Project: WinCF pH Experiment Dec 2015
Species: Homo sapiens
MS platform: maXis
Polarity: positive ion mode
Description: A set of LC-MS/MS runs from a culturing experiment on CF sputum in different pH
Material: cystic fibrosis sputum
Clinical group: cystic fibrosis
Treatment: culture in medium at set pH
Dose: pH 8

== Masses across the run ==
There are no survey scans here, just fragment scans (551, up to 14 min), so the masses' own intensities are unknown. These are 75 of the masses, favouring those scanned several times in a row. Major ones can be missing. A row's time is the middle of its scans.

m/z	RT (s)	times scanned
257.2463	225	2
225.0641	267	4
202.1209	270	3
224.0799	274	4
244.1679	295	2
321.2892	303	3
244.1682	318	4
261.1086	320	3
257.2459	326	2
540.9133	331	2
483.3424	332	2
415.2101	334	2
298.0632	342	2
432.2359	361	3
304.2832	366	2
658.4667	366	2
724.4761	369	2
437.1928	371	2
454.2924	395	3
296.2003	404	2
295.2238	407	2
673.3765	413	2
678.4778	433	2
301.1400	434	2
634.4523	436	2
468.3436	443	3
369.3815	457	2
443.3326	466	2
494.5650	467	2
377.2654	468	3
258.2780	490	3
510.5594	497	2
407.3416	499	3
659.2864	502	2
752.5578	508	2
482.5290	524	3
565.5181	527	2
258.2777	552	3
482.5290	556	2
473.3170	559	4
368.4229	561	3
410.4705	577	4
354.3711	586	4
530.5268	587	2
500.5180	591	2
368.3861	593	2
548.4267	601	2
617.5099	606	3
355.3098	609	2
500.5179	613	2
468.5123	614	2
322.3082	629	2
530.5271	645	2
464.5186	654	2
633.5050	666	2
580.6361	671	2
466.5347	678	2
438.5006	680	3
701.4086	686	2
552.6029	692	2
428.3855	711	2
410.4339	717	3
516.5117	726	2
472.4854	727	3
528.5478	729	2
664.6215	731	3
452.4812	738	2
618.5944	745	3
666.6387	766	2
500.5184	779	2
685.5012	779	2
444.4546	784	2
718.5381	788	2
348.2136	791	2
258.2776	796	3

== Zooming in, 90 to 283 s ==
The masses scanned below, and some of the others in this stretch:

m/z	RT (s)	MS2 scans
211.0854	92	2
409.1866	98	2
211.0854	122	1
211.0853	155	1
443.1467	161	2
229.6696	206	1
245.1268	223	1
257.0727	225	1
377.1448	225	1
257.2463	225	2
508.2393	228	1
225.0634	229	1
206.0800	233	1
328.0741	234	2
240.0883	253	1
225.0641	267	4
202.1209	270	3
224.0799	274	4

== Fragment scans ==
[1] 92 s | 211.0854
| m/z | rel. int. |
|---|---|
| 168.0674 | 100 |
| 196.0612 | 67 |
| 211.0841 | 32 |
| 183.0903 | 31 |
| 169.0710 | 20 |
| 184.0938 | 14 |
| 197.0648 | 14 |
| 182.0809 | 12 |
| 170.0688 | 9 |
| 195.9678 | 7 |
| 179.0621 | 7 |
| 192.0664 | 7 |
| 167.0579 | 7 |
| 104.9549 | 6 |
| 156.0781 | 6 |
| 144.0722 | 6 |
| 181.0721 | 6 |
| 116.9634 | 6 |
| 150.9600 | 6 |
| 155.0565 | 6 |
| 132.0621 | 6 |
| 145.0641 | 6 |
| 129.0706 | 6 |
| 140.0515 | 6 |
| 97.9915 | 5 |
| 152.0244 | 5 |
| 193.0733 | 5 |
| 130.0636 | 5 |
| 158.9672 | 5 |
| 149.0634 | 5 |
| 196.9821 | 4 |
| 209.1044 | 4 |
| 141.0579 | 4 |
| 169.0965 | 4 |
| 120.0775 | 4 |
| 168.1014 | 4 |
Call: C13H11N2O+; most likely C13H10N2O as [M+H]+. No structure assigned. A better scan would help confirm this.
Annotated peaks:
130.0636 = C9H8N+
145.0641 = C10H9O+
168.0674 = C11H8N2+•
183.0903 = C12H11N2+
196.0612 = C12H8N2O+•
211.0841 = C13H11N2O+ precursor
Chance of each structure:
Pyocyanin, C[n+]1c2ccccc2nc2c([O-])cccc21 as [M+H]+: 23%
C[n+]1c2ccccc2nc2cc(O)ccc21 as [M]+: 9%
none of these: 68%

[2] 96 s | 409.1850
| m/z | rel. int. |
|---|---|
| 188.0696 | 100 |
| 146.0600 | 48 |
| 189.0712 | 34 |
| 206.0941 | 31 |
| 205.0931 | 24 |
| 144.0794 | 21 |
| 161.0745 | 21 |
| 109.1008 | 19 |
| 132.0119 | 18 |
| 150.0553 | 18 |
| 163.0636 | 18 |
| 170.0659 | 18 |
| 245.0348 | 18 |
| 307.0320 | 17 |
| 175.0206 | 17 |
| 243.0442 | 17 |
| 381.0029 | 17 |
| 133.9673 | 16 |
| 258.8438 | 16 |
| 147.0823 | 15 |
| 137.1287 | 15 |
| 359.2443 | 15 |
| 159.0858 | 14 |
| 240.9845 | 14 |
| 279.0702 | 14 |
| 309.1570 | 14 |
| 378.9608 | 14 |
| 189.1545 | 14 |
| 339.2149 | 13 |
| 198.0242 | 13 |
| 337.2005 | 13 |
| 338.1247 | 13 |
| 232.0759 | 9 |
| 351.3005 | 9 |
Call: C22H25N4O4+; most likely C22H24N4O4 as [M+H]+. No structure assigned.

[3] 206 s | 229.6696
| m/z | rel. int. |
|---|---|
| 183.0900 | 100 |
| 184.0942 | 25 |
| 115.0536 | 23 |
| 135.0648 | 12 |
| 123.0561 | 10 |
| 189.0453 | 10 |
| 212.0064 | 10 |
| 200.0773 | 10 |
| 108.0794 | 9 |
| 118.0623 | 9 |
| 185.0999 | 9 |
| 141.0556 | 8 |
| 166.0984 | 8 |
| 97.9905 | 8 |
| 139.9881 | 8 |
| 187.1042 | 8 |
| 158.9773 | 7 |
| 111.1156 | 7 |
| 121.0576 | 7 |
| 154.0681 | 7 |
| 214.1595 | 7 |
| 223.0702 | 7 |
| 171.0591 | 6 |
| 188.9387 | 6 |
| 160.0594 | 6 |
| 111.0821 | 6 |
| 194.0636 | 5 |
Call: Not annotated.

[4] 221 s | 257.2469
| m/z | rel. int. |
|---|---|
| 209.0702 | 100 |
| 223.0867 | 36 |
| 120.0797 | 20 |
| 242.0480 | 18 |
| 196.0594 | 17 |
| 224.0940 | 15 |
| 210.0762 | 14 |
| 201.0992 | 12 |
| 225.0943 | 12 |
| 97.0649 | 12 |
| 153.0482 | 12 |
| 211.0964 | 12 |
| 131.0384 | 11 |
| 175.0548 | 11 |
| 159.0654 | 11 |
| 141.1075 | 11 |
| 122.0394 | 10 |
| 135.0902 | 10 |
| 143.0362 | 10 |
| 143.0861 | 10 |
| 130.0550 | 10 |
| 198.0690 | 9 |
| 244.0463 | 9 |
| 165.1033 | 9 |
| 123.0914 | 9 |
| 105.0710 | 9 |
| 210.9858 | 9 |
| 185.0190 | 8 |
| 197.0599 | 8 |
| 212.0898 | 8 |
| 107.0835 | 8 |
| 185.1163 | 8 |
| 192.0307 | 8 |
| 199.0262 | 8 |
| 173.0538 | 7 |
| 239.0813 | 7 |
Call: Not annotated.

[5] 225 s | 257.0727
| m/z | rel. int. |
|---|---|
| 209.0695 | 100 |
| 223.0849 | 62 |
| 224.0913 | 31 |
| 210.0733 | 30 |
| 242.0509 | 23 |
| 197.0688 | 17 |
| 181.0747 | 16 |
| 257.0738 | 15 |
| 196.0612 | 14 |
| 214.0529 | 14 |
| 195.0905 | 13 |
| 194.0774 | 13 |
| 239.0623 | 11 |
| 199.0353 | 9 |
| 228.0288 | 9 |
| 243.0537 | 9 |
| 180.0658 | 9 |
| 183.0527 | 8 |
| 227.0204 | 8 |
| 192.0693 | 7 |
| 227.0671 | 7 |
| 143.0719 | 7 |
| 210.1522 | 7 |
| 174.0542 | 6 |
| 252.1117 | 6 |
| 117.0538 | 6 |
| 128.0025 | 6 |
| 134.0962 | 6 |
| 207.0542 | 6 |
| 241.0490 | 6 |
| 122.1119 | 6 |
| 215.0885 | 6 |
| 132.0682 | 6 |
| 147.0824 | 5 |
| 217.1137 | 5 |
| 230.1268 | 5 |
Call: C14H13N2OS+; most likely C14H12N2OS as [M+H]+. No structure assigned.
Annotated peaks:
181.0747 = C12H9N2+
195.0905 = C13H11N2+
196.0612 = C12H8N2O+•
197.0688 = C12H9N2O+
207.0542 = C13H7N2O+
209.0695 = C13H9N2O+
223.0849 = C14H11N2O+
239.0623 = C14H11N2S+
242.0509 = C13H10N2OS+•
257.0738 = C14H13N2OS+ precursor

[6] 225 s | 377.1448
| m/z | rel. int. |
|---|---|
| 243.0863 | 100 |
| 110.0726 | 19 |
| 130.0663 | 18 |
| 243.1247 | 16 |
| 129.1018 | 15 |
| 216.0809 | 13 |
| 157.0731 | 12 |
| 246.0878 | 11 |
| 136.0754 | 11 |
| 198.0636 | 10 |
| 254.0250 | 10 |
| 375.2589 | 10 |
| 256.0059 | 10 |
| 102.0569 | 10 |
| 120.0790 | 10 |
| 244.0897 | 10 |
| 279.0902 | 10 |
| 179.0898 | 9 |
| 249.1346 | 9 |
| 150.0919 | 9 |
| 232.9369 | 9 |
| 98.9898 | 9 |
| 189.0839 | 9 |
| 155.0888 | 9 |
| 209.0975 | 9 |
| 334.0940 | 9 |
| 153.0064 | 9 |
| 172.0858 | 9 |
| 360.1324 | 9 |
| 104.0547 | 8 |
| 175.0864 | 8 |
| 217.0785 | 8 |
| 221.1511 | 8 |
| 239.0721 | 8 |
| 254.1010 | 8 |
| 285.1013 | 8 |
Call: [M+H]+ of C17H20N4O6; best candidate, uncertain: Riboflavin, Cc1cc2nc3c(=O)[nH]c(=O)nc-3n(CC(O)C(O)C(O)CO)c2cc1C.
Annotated peaks:
129.1018 = C6H13N2O+
136.0754 = C8H10NO+
150.0919 = C9H12NO+
172.0858 = C10H10N3+
175.0864 = C10H11N2O+
179.0898 = C7H15O5+
198.0636 = C8H10N2O4+•
216.0809 = C16H10N+
249.1346 = C12H17N4O2+
254.1010 = C12H16NO5+
Chance of each structure for C17H20N4O6 [M+H]+:
Riboflavin, Cc1cc2nc3c(=O)[nH]c(=O)nc-3n(CC(O)C(O)C(O)CO)c2cc1C: 58%
Cc1ccc2c(nc3c(=O)[nH]c(=O)nc-3n2CC(O)C(O)C(O)CO)c1C: 8%
none of these: 34%

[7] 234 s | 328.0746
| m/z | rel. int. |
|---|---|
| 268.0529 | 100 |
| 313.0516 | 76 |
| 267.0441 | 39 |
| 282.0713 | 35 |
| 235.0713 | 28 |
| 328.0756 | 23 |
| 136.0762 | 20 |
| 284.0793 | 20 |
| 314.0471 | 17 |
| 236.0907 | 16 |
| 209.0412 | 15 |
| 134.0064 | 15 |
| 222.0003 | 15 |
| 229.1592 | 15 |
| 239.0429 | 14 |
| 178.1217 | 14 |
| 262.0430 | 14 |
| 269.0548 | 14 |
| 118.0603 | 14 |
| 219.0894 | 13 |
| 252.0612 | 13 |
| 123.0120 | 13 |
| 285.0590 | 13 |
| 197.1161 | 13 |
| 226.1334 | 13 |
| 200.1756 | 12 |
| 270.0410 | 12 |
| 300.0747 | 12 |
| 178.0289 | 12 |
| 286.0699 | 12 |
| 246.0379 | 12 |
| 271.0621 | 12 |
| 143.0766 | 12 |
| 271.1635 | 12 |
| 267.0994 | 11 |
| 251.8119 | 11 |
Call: Neutral losses: CH2O2 to 282.0713, C2H4O2 to 268.0529. Small ions: 136.0762 C8H10NO+.

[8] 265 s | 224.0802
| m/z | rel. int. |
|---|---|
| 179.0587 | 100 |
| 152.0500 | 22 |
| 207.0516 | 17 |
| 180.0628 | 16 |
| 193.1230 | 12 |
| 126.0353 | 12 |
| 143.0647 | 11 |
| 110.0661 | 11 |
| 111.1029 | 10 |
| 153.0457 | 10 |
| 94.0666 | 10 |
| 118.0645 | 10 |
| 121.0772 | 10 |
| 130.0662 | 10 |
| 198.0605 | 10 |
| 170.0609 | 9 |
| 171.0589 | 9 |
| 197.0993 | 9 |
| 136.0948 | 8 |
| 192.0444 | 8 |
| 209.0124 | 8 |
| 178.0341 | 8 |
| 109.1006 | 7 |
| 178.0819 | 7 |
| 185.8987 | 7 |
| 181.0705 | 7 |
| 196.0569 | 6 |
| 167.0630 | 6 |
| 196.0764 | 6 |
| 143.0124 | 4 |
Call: C13H10N3O+; most likely C13H9N3O as [M+H]+. No structure assigned.
Annotated peaks:
152.0500 = C11H6N+
179.0587 = C12H7N2+
Chance of each structure for C13H9N3O [M+H]+:
phenazine-1-carboxamide, NC(=O)c1cccc2nc3ccccc3nc12: 43%
none of these: 57%

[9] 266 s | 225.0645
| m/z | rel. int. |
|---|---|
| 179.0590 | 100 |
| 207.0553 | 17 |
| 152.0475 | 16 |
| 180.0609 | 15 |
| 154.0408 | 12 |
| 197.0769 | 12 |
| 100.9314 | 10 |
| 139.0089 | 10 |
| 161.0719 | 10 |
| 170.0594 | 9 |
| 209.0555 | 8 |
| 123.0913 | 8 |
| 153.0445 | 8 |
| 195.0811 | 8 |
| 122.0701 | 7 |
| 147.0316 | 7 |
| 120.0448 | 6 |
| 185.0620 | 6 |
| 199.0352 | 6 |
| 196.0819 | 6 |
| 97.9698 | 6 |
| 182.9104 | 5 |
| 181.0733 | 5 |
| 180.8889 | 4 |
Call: Tentatively phenazine-1-carboxylic acid, O=C(O)c1cccc2nc3ccccc3nc12 or a related isomer (C13H8N2O2, [M+H]+).
Annotated peaks:
120.0448 = C7H6NO+
154.0408 = C11H6O+•
170.0594 = C11H8NO+
179.0590 = C12H7N2+
207.0553 = C13H7N2O+
Chance of each structure for C13H8N2O2 [M+H]+:
phenazine-1-carboxylic acid, O=C(O)c1cccc2nc3ccccc3nc12: 39%
none of these: 61%

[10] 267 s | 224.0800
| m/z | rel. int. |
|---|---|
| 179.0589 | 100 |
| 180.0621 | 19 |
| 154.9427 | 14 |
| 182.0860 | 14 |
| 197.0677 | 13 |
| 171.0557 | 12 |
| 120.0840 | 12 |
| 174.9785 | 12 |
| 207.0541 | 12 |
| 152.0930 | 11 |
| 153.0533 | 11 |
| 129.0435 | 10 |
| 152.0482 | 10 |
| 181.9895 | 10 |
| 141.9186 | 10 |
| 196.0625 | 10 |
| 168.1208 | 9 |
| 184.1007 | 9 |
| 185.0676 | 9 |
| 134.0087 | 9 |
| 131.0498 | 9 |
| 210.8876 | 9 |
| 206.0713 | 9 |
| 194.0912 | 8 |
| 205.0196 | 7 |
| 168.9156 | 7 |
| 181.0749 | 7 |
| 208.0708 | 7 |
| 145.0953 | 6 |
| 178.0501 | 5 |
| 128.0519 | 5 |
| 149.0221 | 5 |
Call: Tentatively phenazine-1-carboxamide, NC(=O)c1cccc2nc3ccccc3nc12 or a related isomer (C13H9N3O, [M+H]+).
Annotated peaks:
129.0435 = C8H5N2+
131.0498 = C9H7O+
152.0482 = C11H6N+
171.0557 = C10H7N2O+
179.0589 = C12H7N2+
181.0749 = C12H9N2+
206.0713 = C13H8N3+
207.0541 = C13H7N2O+
Chance of each structure for C13H9N3O [M+H]+:
phenazine-1-carboxamide, NC(=O)c1cccc2nc3ccccc3nc12: 43%
none of these: 57%

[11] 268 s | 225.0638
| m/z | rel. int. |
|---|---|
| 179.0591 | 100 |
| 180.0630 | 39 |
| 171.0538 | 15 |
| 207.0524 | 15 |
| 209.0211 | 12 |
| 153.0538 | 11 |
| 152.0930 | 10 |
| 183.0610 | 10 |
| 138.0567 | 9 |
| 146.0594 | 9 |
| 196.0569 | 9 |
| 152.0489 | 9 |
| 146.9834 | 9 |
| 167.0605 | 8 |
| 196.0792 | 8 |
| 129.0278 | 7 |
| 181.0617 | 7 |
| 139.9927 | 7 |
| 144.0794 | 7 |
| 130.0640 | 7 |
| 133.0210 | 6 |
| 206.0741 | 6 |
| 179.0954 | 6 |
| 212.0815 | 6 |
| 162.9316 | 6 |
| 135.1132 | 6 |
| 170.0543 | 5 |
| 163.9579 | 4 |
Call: [M+H]+ of C13H8N2O2; best candidate, uncertain: phenazine-1-carboxylic acid, O=C(O)c1cccc2nc3ccccc3nc12.
Annotated peaks:
152.0489 = C11H6N+
167.0605 = C11H7N2+
171.0538 = C10H7N2O+
179.0591 = C12H7N2+
Chance of each structure for C13H8N2O2 [M+H]+:
phenazine-1-carboxylic acid, O=C(O)c1cccc2nc3ccccc3nc12: 58%
none of these: 42%

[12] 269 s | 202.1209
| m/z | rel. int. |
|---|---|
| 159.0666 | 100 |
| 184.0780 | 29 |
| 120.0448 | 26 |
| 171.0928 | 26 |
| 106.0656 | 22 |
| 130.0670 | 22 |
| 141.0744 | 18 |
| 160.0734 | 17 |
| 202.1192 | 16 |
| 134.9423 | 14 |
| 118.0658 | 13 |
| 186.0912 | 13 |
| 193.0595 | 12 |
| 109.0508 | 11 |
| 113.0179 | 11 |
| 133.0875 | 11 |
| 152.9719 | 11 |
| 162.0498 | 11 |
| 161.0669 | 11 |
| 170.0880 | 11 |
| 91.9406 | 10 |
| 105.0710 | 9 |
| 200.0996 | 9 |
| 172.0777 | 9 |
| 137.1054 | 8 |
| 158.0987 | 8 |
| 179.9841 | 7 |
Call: C13H16NO+; most likely C13H15NO as [M+H]+. No structure assigned.

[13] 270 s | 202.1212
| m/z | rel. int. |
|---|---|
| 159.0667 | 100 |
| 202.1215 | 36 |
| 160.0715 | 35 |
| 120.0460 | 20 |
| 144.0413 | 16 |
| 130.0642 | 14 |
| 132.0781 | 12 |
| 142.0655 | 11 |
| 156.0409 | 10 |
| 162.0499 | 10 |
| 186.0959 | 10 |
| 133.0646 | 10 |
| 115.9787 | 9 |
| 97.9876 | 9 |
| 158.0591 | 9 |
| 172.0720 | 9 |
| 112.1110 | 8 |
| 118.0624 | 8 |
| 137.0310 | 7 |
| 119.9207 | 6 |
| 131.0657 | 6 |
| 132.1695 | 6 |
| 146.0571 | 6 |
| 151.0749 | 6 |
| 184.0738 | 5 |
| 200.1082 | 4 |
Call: C13H16NO+; most likely C13H15NO as [M+H]+. No structure assigned. Likely class: Quinolines and derivatives.
Annotated peaks:
130.0642 = C9H8N+
133.0646 = C9H9O+
142.0655 = C10H8N+
158.0591 = C10H8NO+
159.0667 = C10H9NO+•
202.1215 = C13H16NO+ precursor
Chance of each structure for C13H15NO [M+H]+:
2-butyl-1H-quinolin-4-one, CCCCc1cc(=O)c2ccccc2[nH]1: 38%
none of these: 62%

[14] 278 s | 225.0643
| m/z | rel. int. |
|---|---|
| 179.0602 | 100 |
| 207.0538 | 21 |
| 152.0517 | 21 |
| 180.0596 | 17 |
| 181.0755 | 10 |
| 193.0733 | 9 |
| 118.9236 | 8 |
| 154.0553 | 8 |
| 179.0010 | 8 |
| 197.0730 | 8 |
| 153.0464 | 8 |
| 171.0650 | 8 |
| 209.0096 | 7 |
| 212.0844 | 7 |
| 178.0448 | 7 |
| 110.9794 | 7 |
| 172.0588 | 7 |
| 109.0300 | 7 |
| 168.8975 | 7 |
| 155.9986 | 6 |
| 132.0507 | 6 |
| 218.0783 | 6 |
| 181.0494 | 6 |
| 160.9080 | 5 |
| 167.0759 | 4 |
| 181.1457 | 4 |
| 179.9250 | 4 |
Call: [M+H]+ of C13H8N2O2; best candidate, uncertain: phenazine-1-carboxylic acid, O=C(O)c1cccc2nc3ccccc3nc12.
Annotated peaks:
179.0602 = C12H7N2+
181.0755 = C12H9N2+
207.0538 = C13H7N2O+
Chance of each structure for C13H8N2O2 [M+H]+:
phenazine-1-carboxylic acid, O=C(O)c1cccc2nc3ccccc3nc12: 58%
none of these: 42%

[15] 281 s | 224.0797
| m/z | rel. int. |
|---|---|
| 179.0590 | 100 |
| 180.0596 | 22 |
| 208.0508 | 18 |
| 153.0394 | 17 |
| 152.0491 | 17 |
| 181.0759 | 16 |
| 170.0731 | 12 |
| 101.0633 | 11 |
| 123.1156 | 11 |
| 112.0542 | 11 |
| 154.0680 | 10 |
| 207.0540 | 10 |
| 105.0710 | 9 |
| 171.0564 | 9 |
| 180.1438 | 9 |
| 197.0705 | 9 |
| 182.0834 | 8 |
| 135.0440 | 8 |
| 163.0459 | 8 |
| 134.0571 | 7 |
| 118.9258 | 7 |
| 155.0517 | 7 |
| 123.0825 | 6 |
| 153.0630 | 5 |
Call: [M+H]+ of C13H9N3O, probably phenazine-1-carboxamide, NC(=O)c1cccc2nc3ccccc3nc12. Likely class: Diazanaphthalenes. A better scan would help confirm this.
Annotated peaks:
152.0491 = C11H6N+
170.0731 = C12H10O+•
179.0590 = C12H7N2+
181.0759 = C12H9N2+
197.0705 = C12H9N2O+
207.0540 = C13H7N2O+
Chance of each structure for C13H9N3O [M+H]+:
phenazine-1-carboxamide, NC(=O)c1cccc2nc3ccccc3nc12: 80%
none of these: 20%

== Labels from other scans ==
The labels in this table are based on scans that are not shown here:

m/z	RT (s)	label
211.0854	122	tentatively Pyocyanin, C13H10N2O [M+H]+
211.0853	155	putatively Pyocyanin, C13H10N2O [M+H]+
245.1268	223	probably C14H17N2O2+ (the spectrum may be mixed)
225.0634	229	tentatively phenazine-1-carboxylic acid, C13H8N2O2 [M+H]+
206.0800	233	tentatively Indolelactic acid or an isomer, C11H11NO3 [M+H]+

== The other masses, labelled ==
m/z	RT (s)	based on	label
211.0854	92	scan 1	probably C13H10N2O [M+H]+
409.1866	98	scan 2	probably C22H24N4O4 [M+H]+
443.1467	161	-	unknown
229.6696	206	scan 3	unknown
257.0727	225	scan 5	probably C14H12N2OS [M+H]+
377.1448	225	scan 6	tentatively Riboflavin, C17H20N4O6 [M+H]+
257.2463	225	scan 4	unknown
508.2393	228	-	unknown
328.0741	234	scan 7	unknown
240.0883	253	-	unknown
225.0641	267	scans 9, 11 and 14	tentatively phenazine-1-carboxylic acid or an isomer, C13H8N2O2 [M+H]+
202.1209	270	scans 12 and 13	probably C13H15NO [M+H]+
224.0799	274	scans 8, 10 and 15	likely phenazine-1-carboxamide, C13H9N3O [M+H]+